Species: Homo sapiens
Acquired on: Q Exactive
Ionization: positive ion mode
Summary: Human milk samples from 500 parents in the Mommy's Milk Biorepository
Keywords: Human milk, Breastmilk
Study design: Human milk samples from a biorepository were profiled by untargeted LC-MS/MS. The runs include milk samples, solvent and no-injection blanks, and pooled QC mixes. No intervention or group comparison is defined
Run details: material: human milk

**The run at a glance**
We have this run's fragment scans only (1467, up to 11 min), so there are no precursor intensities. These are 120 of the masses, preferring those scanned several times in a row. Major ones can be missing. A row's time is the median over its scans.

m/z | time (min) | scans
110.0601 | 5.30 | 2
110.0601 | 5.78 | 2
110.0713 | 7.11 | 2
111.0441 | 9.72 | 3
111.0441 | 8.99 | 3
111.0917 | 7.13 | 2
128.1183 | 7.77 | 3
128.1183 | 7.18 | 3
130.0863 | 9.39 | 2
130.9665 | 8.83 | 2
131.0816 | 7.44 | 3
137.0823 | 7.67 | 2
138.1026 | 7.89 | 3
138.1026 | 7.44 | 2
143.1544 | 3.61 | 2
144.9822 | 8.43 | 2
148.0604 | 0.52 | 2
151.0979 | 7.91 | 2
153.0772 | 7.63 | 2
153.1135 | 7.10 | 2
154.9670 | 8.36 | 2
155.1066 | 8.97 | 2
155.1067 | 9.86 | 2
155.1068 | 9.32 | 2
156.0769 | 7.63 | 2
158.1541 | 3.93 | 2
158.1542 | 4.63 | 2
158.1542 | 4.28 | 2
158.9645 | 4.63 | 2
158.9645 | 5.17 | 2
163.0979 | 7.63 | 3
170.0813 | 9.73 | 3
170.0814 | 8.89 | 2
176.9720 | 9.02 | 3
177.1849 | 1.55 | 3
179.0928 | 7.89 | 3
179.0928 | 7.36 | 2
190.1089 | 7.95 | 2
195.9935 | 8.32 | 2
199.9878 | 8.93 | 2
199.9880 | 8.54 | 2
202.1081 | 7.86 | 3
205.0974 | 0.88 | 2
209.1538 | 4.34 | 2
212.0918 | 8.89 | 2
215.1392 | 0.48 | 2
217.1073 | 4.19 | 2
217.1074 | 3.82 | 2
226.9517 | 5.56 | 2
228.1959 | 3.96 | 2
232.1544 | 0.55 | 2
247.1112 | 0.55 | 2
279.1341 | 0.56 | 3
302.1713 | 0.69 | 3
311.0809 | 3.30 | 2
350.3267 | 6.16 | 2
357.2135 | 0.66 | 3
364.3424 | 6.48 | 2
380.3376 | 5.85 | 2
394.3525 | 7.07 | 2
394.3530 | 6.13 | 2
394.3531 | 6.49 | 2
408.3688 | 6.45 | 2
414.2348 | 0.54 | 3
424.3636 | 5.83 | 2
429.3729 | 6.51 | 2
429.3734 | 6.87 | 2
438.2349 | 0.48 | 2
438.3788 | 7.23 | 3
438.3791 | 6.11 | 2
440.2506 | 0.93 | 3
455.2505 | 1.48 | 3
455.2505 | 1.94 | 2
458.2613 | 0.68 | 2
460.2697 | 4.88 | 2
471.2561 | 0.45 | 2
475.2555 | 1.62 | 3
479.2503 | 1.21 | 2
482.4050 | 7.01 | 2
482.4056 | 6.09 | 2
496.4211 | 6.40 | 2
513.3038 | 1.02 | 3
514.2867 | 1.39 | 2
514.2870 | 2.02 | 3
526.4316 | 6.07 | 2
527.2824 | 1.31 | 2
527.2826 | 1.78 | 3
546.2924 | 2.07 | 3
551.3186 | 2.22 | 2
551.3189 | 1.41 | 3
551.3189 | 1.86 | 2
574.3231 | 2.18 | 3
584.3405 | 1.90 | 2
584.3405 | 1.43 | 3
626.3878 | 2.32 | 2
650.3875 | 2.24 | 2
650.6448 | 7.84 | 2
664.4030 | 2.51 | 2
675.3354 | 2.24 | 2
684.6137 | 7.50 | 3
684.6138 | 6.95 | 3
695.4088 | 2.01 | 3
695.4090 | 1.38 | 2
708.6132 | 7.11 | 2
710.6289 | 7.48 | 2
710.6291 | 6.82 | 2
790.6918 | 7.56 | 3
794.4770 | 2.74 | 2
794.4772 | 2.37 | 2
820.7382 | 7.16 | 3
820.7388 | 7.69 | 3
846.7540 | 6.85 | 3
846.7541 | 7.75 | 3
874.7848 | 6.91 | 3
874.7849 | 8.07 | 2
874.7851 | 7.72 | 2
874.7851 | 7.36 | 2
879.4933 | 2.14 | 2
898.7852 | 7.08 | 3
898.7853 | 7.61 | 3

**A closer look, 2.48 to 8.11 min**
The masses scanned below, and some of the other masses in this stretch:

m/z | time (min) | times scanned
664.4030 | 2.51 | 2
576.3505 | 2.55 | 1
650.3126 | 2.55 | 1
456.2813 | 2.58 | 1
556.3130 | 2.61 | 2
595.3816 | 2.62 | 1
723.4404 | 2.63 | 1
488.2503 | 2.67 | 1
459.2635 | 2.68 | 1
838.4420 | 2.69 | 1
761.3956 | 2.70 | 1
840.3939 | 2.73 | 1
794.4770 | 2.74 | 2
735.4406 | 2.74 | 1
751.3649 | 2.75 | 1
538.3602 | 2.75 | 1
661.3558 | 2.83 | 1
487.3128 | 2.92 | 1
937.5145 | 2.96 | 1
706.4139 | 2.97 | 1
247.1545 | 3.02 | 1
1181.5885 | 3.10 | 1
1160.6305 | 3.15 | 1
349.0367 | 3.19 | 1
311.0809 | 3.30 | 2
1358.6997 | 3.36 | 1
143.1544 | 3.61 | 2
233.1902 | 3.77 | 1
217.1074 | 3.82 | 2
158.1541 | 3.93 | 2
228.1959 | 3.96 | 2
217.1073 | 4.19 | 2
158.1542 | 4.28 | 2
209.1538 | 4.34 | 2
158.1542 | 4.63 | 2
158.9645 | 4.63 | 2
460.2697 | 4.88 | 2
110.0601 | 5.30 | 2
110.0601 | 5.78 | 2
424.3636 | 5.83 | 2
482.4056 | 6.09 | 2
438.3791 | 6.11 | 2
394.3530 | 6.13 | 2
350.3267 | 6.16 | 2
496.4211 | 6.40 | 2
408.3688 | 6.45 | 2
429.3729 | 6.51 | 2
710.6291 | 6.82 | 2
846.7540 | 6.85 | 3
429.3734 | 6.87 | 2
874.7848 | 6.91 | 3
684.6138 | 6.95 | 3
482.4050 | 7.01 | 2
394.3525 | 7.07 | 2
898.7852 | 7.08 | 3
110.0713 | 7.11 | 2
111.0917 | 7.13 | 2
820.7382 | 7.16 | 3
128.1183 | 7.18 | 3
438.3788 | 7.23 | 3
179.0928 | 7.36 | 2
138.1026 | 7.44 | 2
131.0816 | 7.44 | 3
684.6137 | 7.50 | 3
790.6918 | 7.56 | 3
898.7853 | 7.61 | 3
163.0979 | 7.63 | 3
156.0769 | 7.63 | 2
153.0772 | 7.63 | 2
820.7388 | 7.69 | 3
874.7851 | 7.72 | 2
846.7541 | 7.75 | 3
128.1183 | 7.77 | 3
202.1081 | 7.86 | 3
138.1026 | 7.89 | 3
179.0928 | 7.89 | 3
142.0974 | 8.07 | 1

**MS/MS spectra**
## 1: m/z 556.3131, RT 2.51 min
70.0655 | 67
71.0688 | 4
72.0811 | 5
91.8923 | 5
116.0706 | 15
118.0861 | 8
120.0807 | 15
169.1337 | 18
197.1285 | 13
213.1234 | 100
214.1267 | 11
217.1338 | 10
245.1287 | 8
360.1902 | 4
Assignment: Low-mass fragments fit 169.1337 C9H17N2O+, 120.0807 C8H10N+, 118.0861 C5H12NO2+, 116.0706 C5H10NO2+, 72.0811 C4H10N+, 70.0655 C4H8N+. Possible markers: 120.0807 (phenylalanine immonium), 70.0655 (proline immonium).

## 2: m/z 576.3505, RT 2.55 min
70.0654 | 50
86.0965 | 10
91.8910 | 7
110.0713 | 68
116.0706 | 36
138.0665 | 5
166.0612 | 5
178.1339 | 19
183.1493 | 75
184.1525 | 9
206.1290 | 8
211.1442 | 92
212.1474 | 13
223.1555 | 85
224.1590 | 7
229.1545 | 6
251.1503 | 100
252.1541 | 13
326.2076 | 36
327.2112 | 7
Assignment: Ion C28H46N7O6+, likely [M+H]+ of C28H45N7O6; structure open. Class: Polypeptides.
Fragment ions: 70.0654: C4H8N+ | 86.0965: C5H12N+ | 110.0713: C5H8N3+ | 116.0706: C5H10NO2+ | 138.0665: C6H8N3O+ | 166.0612: C7H8N3O2+ | 178.1339: C10H16N3+ | 183.1493: C10H19N2O+ | 206.1290: C11H16N3O+ | 211.1442: C11H19N2O2+ | 223.1555: C11H19N4O+ | 229.1545: C11H21N2O3+ | 251.1503: C12H19N4O2+ | 326.2076: C16H28N3O4+

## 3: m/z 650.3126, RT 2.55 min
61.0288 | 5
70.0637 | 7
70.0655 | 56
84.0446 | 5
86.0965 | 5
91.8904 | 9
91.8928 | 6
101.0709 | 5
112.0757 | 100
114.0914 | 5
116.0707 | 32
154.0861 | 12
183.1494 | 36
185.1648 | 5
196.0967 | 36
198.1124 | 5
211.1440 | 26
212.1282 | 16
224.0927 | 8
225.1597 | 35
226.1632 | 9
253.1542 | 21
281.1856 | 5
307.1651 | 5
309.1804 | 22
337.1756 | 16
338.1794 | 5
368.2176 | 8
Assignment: Candidate ion formulas, none certain: C28H48N3O14+, score 0.19. Low-mass fragments fit 154.0861 C8H12NO2+, 116.0707 C5H10NO2+, 114.0914 C6H12NO+, 112.0757 C6H10NO+, 86.0965 C5H12N+, 70.0655 C4H8N+, 61.0288 C2H5O2+. Possible markers: 70.0655 (proline immonium).

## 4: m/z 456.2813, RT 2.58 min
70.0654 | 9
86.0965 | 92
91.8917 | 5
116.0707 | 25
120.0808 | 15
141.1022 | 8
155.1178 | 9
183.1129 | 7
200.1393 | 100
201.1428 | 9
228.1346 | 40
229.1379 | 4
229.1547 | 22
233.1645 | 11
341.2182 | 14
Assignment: Ion C21H38N5O6+, likely [M+H]+ of C21H37N5O6; structure open.
Fragment ions: 70.0654: C4H8N+ | 86.0965: C5H12N+ | 116.0707: C5H10NO2+ | 120.0808: C8H10N+ | 141.1022: C7H13N2O+ | 155.1178: C8H15N2O+ | 183.1129: C9H15N2O2+ | 200.1393: C9H18N3O2+ | 228.1346: C10H18N3O3+ | 229.1547: C11H21N2O3+ | 233.1645: C14H21N2O+ | 341.2182: C16H29N4O4+

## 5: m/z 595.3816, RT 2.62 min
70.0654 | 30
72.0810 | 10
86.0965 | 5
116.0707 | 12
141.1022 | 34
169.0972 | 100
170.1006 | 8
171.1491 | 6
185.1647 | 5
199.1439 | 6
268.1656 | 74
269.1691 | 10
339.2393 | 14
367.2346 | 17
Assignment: Best ion formula, uncertain: C29H51N6O7+.
Fragment ions: 70.0654: C4H8N+ | 72.0810: C4H10N+ | 86.0965: C5H12N+ | 116.0707: C5H10NO2+ | 141.1022: C7H13N2O+ | 169.0972: C8H13N2O2+ | 171.1491: C9H19N2O+ | 185.1647: C10H21N2O+ | 199.1439: C10H19N2O2+ | 268.1656: C13H22N3O3+ | 339.2393: C17H31N4O3+ | 367.2346: C18H31N4O4+

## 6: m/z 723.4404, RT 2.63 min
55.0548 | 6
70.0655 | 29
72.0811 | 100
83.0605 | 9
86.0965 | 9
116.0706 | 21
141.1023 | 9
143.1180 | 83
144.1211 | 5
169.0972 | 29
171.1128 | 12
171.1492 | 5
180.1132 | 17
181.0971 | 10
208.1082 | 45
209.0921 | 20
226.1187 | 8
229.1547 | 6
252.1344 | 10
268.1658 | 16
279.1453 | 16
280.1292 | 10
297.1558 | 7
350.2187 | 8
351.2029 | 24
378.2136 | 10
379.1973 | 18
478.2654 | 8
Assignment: Low-mass fragments fit 171.1492 C9H19N2O+, 171.1128 C8H15N2O2+, 169.0972 C8H13N2O2+, 143.1180 C7H15N2O+, 141.1023 C7H13N2O+, 116.0706 C5H10NO2+, 86.0965 C5H12N+, 83.0605 C4H7N2+, 72.0811 C4H10N+, 70.0655 C4H8N+, 55.0548 C4H7+. Possible markers: 70.0655 (proline immonium).

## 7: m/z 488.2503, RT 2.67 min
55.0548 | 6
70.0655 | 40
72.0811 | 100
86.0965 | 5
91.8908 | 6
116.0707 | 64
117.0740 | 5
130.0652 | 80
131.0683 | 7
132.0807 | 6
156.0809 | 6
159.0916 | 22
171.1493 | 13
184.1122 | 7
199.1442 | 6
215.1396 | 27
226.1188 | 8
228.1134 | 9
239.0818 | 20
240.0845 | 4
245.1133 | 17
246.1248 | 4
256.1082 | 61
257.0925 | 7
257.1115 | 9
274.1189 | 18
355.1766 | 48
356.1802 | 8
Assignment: Ion C24H34N5O6+, likely [M+H]+ of C24H33N5O6; structure open.
Ranked candidates for C24H33N5O6 [M+H]+: CC(C)C(NC(=O)C(CO)NC(=O)C(N)Cc1c[nH]c2ccccc12)C(=O)N1CCCC1C(=O)O (in silico): 0.09 | CC(C)C(NC(=O)C(Cc1c[nH]c2ccccc12)NC(=O)C(N)CO)C(=O)N1CCCC1C(=O)O (in silico): 0.03 | something else: 0.88
Fragment ions: 55.0548: C4H7+ | 70.0655: C4H8N+ | 72.0811: C4H10N+ | 86.0965: C5H12N+ | 116.0707: C5H10NO2+ | 130.0652: C9H8N+ | 132.0807: C9H10N+ | 156.0809: C11H10N+ | 159.0916: C10H11N2+ | 171.1493: C9H19N2O+ | 184.1122: C13H14N+ | 199.1442: C10H19N2O2+ | 215.1396: C10H19N2O3+ | 226.1188: C10H16N3O3+ | 228.1134: C13H14N3O+ | 239.0818: C14H11N2O2+ | 245.1133: C10H17N2O5+ | 256.1082: C14H14N3O2+ | 257.0925: C14H13N2O3+ | 274.1189: C14H16N3O3+ | 355.1766: C19H23N4O3+

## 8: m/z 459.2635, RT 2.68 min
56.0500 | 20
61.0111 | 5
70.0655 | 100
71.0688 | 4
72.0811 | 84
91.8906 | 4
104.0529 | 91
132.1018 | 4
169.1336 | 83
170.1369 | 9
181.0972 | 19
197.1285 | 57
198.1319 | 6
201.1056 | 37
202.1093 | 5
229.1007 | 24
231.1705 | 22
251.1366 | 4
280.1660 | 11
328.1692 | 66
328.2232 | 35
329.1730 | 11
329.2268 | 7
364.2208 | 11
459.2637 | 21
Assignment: Ion C21H39N4O5S+, likely [M+H]+ of C21H38N4O5S; structure open. Class: Carboxylic acids and derivatives.
Fragment ions: 56.0500: C3H6N+ | 61.0111: C2H5S+ | 70.0655: C4H8N+ | 72.0811: C4H10N+ | 104.0529: C4H10NS+ | 132.1018: C6H14NO2+ | 169.1336: C9H17N2O+ | 181.0972: C9H13N2O2+ | 197.1285: C10H17N2O2+ | 201.1056: C9H17N2OS+ | 231.1705: C11H23N2O3+ | 280.1660: C14H22N3O3+ | 328.1692: C15H26N3O3S+ | 328.2232: C16H30N3O4+ | 459.2637: precursor

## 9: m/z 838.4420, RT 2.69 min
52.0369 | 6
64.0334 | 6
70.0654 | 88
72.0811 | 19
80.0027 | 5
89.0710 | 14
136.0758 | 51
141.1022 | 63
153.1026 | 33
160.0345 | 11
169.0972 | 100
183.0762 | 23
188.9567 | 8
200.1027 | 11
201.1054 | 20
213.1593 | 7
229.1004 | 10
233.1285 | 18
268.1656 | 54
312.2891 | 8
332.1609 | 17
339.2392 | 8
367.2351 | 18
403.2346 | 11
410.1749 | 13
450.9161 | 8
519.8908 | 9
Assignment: Low-mass fragments fit 169.0972 C8H13N2O2+, 153.1026 C8H13N2O+, 141.1022 C7H13N2O+, 136.0758 C8H10NO+, 89.0710 C3H9N2O+, 72.0811 C4H10N+, 70.0654 C4H8N+. Possible markers: 136.0758 (tyrosine immonium), 70.0654 (proline immonium).

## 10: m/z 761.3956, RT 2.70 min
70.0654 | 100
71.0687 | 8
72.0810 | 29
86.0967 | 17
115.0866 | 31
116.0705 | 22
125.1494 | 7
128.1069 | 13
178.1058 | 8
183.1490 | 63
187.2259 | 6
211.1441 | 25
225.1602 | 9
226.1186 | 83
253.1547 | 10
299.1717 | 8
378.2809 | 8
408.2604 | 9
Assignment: Low-mass fragments fit 128.1069 C7H14NO+, 116.0705 C5H10NO2+, 115.0866 C5H11N2O+, 86.0967 C5H12N+, 72.0810 C4H10N+, 70.0654 C4H8N+. Possible markers: 86.0967 (leucine or isoleucine immonium), 70.0654 (proline immonium).

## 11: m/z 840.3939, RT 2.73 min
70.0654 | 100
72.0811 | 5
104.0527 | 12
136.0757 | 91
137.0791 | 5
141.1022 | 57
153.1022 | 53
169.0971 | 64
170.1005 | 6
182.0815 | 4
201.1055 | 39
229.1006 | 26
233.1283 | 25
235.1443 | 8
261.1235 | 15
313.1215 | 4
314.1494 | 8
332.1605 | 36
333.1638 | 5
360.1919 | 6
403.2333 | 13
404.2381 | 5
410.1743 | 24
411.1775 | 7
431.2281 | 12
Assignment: Low-mass fragments fit 169.0971 C8H13N2O2+, 153.1022 C8H13N2O+, 141.1022 C7H13N2O+, 136.0757 C8H10NO+, 72.0811 C4H10N+, 70.0654 C4H8N+. Possible markers: 136.0757 (tyrosine immonium), 70.0654 (proline immonium).

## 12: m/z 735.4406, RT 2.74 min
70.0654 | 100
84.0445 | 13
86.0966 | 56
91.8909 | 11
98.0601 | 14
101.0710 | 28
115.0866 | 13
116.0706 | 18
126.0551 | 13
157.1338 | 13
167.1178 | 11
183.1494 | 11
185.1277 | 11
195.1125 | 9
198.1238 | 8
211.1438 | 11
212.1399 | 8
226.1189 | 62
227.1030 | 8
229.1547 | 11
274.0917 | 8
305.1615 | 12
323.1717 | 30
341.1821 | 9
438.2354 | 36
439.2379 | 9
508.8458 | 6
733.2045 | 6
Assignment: Ion C35H59N8O9+, likely [M+H]+ of C35H58N8O9; structure open. Class: Polypeptides.
Fragment ions: 70.0654: C4H8N+ | 84.0445: C4H6NO+ | 86.0966: C5H12N+ | 98.0601: C5H8NO+ | 101.0710: C4H9N2O+ | 115.0866: C5H11N2O+ | 116.0706: C5H10NO2+ | 126.0551: C6H8NO2+ | 157.1338: C8H17N2O+ | 167.1178: C9H15N2O+ | 183.1494: C10H19N2O+ | 185.1277: C9H17N2O2+ | 195.1125: C10H15N2O2+ | 198.1238: C9H16N3O2+ | 211.1438: C11H19N2O2+ | 212.1399: C10H18N3O2+ | 226.1189: C10H16N3O3+ | 227.1030: C10H15N2O4+ | 229.1547: C11H21N2O3+ | 274.0917: C11H16NO7+ | 305.1615: C15H21N4O3+ | 323.1717: C15H23N4O4+ | 341.1821: C15H25N4O5+ | 438.2354: C20H32N5O6+

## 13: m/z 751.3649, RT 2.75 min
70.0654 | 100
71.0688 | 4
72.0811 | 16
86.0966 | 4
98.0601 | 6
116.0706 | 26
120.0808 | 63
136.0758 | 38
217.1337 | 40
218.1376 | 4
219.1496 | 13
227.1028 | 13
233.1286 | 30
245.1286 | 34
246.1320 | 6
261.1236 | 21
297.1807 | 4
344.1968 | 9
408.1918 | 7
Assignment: Ion C38H51N6O10+, likely [M+H]+ of C38H50N6O10; structure open.
Ranked candidates for C38H50N6O10 [M+H]+: beta-Casomorphin (1-6), CC(C)C(NC(=O)C(Cc1ccccc1)NC(=O)C1CCCN1C(=O)C(N)Cc1ccc(O)cc1)C(=O)NC(CCC(=O)O)C(=O)N1CCCC1C(=O)O: 0.33 | something else: 0.67
Fragment ions: 70.0654: C4H8N+ | 72.0811: C4H10N+ | 86.0966: C5H12N+ | 98.0601: C5H8NO+ | 116.0706: C5H10NO2+ | 120.0808: C8H10N+ | 136.0758: C8H10NO+ | 217.1337: C13H17N2O+ | 219.1496: C13H19N2O+ | 227.1028: C10H15N2O4+ | 233.1286: C13H17N2O2+ | 245.1286: C14H17N2O2+ | 261.1236: C14H17N2O3+ | 297.1807: C15H25N2O4+ | 344.1968: C19H26N3O3+ | 408.1918: C23H26N3O4+

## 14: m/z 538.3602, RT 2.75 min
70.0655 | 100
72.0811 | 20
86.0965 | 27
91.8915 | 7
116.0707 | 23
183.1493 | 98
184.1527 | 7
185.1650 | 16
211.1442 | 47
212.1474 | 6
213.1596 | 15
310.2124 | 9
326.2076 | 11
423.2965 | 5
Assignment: Ion C27H48N5O6+, likely [M+H]+ of C27H47N5O6; structure open.
Fragment ions: 70.0655: C4H8N+ | 72.0811: C4H10N+ | 86.0965: C5H12N+ | 116.0707: C5H10NO2+ | 183.1493: C10H19N2O+ | 185.1650: C10H21N2O+ | 211.1442: C11H19N2O2+ | 213.1596: C11H21N2O2+ | 310.2124: C16H28N3O3+ | 326.2076: C16H28N3O4+ | 423.2965: C22H39N4O4+

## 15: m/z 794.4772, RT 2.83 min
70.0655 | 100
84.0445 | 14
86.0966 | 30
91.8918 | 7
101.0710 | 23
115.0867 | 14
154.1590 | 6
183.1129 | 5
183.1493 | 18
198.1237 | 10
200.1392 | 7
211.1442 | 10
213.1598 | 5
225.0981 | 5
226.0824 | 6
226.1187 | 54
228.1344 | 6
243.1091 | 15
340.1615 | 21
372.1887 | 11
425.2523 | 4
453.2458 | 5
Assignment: Tentatively CCC(C)C(NC(=O)C(CC(N)=O)NC(=O)C(CCC(N)=O)NC(=O)C1CCCN1C(=O)C(N)CC(C)C)C(=O)NC(CC(C)C)C(=O)N1CCCC1C(=O)O or a related isomer (C37H63N9O10, [M+H]+). Class: Polypeptides.
Fragment ions: 70.0655: C4H8N+ | 84.0445: C4H6NO+ | 86.0966: C5H12N+ | 101.0710: C4H9N2O+ | 115.0867: C5H11N2O+ | 154.1590: C10H20N+ | 183.1129: C9H15N2O2+ | 183.1493: C10H19N2O+ | 198.1237: C9H16N3O2+ | 200.1392: C9H18N3O2+ | 211.1442: C11H19N2O2+ | 213.1598: C11H21N2O2+ | 225.0981: C9H13N4O3+ | 226.0824: C9H12N3O4+ | 226.1187: C10H16N3O3+ | 228.1344: C10H18N3O3+ | 243.1091: C9H15N4O4+ | 340.1615: C14H22N5O5+

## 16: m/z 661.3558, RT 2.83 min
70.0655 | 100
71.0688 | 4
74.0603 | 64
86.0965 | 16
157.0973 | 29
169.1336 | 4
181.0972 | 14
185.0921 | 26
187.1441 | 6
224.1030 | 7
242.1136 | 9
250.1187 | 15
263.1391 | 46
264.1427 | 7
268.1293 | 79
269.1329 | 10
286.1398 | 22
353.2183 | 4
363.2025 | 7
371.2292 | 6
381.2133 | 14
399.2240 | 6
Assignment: Ion C32H49N6O9+, likely [M+H]+ of C32H48N6O9; structure open.
Fragment ions: 70.0655: C4H8N+ | 74.0603: C3H8NO+ | 86.0965: C5H12N+ | 157.0973: C7H13N2O2+ | 169.1336: C9H17N2O+ | 181.0972: C9H13N2O2+ | 185.0921: C8H13N2O3+ | 187.1441: C9H19N2O2+ | 224.1030: C10H14N3O3+ | 242.1136: C10H16N3O4+ | 250.1187: C12H16N3O3+ | 263.1391: C14H19N2O3+ | 268.1293: C12H18N3O4+ | 286.1398: C12H20N3O5+ | 371.2292: C17H31N4O5+ | 381.2133: C18H29N4O5+ | 399.2240: C18H31N4O6+

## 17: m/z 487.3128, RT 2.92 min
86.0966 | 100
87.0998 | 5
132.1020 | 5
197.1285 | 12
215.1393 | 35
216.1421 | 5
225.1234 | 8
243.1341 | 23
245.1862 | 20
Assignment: Composition C23H43N4O7+; not identified further.
Fragment ions: 86.0966: C5H12N+ | 132.1020: C6H14NO2+ | 197.1285: C10H17N2O2+ | 215.1393: C10H19N2O3+ | 225.1234: C11H17N2O3+ | 243.1341: C11H19N2O4+ | 245.1862: C12H25N2O3+

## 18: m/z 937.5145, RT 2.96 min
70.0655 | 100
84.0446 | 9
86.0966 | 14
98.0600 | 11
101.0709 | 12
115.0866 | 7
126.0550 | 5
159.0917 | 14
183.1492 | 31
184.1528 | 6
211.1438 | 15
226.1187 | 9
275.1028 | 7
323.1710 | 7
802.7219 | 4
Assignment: Best ion formula, uncertain: C46H69N10O11+.
Fragment ions: 70.0655: C4H8N+ | 84.0446: C4H6NO+ | 86.0966: C5H12N+ | 98.0600: C5H8NO+ | 101.0709: C4H9N2O+ | 115.0866: C5H11N2O+ | 126.0550: C6H8NO2+ | 159.0917: C10H11N2+ | 183.1492: C10H19N2O+ | 211.1438: C11H19N2O2+ | 226.1187: C10H16N3O3+ | 275.1028: C14H15N2O4+

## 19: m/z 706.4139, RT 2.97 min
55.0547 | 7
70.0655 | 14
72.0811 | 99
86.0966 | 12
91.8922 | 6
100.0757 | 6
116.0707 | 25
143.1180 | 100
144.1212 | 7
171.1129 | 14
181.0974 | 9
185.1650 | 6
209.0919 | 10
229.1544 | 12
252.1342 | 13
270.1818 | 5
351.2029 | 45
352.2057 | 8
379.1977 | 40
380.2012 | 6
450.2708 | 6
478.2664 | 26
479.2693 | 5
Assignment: Low-mass fragments fit 171.1129 C8H15N2O2+, 143.1180 C7H15N2O+, 116.0707 C5H10NO2+, 100.0757 C5H10NO+, 86.0966 C5H12N+, 72.0811 C4H10N+, 70.0655 C4H8N+, 55.0547 C4H7+.

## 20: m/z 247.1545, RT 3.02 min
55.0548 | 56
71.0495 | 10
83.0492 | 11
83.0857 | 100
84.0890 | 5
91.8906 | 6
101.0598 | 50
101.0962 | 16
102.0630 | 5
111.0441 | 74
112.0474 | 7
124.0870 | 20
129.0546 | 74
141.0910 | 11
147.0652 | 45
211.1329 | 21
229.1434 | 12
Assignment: Ion C12H23O5+, likely [M+H]+ of C12H22O5; structure open.
Ranked candidates for C12H22O5 [M+H]+: 6-(6-hydroxyhexoxy)-6-oxohexanoic acid, O=C(O)CCCCC(=O)OCCCCCCO (in silico): 0.06 | 6-(3-hydroxyhexoxy)-6-oxohexanoic acid, CCCC(O)CCOC(=O)CCCCC(=O)O: 0.06 | 6-(4-hydroxyhexoxy)-6-oxohexanoic acid, CCC(O)CCCOC(=O)CCCCC(=O)O: 0.04 | 6-(2-hydroxyhexoxy)-6-oxohexanoic acid, CCCCC(O)COC(=O)CCCCC(=O)O: 0.04 | something else: 0.80
Fragment ions: 55.0548: C4H7+ | 71.0495: C4H7O+ | 83.0492: C5H7O+ | 83.0857: C6H11+ | 101.0598: C5H9O2+ | 101.0962: C6H13O+ | 111.0441: C6H7O2+ | 129.0546: C6H9O3+ | 141.0910: C8H13O2+ | 147.0652: C6H11O4+ | 211.1329: C12H19O3+ loss of 2 H2O | 229.1434: C12H21O4+ loss of H2O

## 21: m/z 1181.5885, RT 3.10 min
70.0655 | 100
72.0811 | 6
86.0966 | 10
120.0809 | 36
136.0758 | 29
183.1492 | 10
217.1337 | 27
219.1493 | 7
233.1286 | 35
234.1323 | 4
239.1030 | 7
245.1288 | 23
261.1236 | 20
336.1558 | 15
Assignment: Low-mass fragments fit 136.0758 C8H10NO+, 120.0809 C8H10N+, 86.0966 C5H12N+, 72.0811 C4H10N+, 70.0655 C4H8N+. Possible markers: 136.0758 (tyrosine immonium), 120.0809 (phenylalanine immonium), 70.0655 (proline immonium).

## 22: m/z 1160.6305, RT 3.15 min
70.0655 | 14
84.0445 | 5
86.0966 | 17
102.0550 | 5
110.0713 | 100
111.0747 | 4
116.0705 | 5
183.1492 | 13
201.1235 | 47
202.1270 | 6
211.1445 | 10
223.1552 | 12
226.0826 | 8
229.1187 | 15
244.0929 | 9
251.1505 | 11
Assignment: Low-mass fragments fit 116.0705 C5H10NO2+, 110.0713 C5H8N3+, 86.0966 C5H12N+, 70.0655 C4H8N+. Possible markers: 110.0713 (histidine immonium), 86.0966 (leucine or isoleucine immonium).

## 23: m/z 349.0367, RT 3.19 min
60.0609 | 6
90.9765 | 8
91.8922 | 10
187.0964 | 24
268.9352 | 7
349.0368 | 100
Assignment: Composition C12H14KN4O4S+; not identified further. Another ion of the same compound would help confirm this.

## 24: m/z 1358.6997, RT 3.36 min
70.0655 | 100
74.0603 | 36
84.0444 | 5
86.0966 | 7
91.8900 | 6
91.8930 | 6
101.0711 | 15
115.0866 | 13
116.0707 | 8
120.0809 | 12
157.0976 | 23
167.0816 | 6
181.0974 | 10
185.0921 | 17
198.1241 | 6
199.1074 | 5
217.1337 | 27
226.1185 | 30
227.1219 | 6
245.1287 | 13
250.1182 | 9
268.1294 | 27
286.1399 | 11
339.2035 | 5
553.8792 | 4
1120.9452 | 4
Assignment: Low-mass fragments fit 167.0816 C8H11N2O2+, 157.0976 C7H13N2O2+, 120.0809 C8H10N+, 116.0707 C5H10NO2+, 115.0866 C5H11N2O+, 101.0711 C4H9N2O+, 86.0966 C5H12N+, 74.0603 C3H8NO+, 70.0655 C4H8N+. Possible markers: 70.0655 (proline immonium).

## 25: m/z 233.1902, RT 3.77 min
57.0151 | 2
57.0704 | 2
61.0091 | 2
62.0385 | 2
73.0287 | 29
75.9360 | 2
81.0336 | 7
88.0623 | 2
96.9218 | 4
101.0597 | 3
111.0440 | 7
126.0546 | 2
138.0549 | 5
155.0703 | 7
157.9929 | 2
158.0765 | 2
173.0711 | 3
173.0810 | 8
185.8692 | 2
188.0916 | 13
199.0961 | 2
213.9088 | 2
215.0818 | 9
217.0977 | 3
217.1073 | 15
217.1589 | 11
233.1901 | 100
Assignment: Low-mass fragments fit 81.0336 C5H5O+, 57.0704 C4H9+.

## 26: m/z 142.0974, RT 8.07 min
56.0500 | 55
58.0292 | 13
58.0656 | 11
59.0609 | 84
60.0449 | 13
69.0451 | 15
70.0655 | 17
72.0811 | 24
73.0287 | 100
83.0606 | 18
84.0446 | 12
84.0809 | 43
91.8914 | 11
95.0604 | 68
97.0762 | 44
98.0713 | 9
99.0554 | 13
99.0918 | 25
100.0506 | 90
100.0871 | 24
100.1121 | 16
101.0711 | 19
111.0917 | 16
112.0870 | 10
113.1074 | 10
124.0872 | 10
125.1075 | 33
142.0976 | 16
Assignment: Composition C6H12N3O+; not identified further.
Fragment ions: 56.0500: C3H6N+ loss of C3H6N2O | 58.0292: C2H4NO+ loss of C4H8N2 | 58.0656: C3H8N+ loss of C3H4N2O | 59.0609: C2H7N2+ loss of C4H5NO | 60.0449: C2H6NO+ loss of C4H6N2 | 69.0451: C3H5N2+ loss of C3H7NO | 70.0655: C4H8N+ loss of C2H4N2O | 72.0811: C4H10N+ loss of C2H2N2O | 83.0606: C4H7N2+ loss of C2H5NO | 84.0446: C4H6NO+ loss of C2H6N2 | 84.0809: C5H10N+ loss of CH2N2O | 95.0604: C5H7N2+ loss of CH5NO | 97.0762: C5H9N2+ loss of CH3NO | 98.0713: C4H8N3+ loss of C2H4O | 99.0554: C4H7N2O+ loss of C2H5N | 99.0918: C5H11N2+ loss of HNCO | 100.0506: C3H6N3O+ loss of C3H6 | 100.0871: C4H10N3+ loss of C2H2O | 101.0711: C4H9N2O+ loss of C2H3N | 112.0870: C5H10N3+ loss of CH2O | 124.0872: C6H10N3+ loss of H2O | 142.0976: precursor

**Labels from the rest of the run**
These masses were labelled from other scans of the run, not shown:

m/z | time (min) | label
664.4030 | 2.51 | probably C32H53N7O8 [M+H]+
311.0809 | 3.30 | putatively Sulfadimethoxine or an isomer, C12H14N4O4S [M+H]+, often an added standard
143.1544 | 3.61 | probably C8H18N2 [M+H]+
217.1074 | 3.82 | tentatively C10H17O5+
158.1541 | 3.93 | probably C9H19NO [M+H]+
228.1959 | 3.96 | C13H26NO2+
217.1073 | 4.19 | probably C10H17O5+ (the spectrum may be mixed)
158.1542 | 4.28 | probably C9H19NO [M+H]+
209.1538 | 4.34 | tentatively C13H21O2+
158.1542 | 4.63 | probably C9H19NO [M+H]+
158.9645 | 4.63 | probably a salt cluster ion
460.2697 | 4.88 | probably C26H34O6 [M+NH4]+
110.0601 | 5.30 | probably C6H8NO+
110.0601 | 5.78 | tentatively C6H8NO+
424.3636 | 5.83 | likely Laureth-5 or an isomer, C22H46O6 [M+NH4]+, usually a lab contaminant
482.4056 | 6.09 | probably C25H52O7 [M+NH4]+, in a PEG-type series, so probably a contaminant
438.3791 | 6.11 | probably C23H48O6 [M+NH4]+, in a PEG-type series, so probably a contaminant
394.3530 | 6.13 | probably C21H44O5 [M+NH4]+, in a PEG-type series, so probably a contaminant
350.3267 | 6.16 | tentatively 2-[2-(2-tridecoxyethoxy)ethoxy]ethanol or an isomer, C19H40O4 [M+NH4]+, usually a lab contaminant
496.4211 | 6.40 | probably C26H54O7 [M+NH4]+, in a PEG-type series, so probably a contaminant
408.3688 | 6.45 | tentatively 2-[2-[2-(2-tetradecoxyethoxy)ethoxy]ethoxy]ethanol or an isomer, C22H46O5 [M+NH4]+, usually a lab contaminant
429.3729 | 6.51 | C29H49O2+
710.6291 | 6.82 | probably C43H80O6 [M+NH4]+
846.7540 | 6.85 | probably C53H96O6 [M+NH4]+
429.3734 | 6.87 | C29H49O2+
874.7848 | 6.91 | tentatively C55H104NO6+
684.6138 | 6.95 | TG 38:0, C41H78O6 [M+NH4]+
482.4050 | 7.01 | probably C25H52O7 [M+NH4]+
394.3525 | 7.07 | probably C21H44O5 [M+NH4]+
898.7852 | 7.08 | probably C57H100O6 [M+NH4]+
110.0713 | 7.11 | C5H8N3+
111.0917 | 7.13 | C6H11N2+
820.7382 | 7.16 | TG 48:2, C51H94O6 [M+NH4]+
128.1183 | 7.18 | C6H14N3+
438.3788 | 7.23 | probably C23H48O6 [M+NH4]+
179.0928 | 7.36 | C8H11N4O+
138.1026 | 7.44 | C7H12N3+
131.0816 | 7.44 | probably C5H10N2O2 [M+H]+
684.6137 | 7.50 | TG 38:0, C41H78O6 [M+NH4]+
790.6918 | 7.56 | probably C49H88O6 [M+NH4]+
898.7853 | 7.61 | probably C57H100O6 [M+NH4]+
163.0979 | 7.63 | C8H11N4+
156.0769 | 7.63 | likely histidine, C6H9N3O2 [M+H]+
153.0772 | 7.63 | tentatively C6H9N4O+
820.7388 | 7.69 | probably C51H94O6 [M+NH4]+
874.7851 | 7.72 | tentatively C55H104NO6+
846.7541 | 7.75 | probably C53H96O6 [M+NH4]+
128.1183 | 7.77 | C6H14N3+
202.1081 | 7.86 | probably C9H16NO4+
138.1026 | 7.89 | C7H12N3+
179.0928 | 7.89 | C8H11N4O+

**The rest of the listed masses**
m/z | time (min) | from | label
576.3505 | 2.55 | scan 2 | probably C28H45N7O6 [M+H]+
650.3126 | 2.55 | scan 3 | unlabelled
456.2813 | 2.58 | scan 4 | probably C21H37N5O6 [M+H]+
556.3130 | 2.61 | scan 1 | unlabelled
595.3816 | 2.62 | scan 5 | tentatively C29H51N6O7+
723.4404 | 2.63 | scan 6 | unlabelled
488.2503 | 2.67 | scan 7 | probably C24H33N5O6 [M+H]+
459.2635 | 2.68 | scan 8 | probably C21H38N4O5S [M+H]+
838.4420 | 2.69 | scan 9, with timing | probably [M+2Na-H]+ of the molecule that gives 794.4770 (C37H63N9O10)
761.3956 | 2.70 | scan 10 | unlabelled
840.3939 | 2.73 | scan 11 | unlabelled
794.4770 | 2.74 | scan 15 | tentatively CCC(C)C(NC(=O)C(CC(N)=O)NC(=O)C(CCC(N)=O)NC(=O)C1CCCN1C(=O)C(N)CC(C)C)C(=O)NC(CC(C)C)C(=O)N1CCCC1C(=O)O or an isomer, C37H63N9O10 [M+H]+
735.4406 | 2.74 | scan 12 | probably C35H58N8O9 [M+H]+
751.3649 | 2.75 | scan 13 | probably C38H50N6O10 [M+H]+
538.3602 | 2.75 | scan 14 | probably C27H47N5O6 [M+H]+
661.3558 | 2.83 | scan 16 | probably C32H48N6O9 [M+H]+
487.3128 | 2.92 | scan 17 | C23H43N4O7+
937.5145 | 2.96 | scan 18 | tentatively C46H69N10O11+
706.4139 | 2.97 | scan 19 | unlabelled
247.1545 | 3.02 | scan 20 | probably C12H22O5 [M+H]+
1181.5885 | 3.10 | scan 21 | unlabelled
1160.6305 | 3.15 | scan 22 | unlabelled
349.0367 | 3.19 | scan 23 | probably C12H14KN4O4S+
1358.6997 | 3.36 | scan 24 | unlabelled
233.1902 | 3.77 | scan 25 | unlabelled
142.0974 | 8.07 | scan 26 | C6H12N3O+

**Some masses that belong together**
- At 2.74 min, 2 masses probably come from one molecule, tentatively CCC(C)C(NC(=O)C(CC(N)=O)NC(=O)C(CCC(N)=O)NC(=O)C1CCCN1C(=O)C(N)CC(C)C)C(=O)NC(CC(C)C)C(=O)N1CCCC1C(=O)O or an isomer (C37H63N9O10): 794.4770 [M+H]+ and 838.4420 [M+2Na-H]+.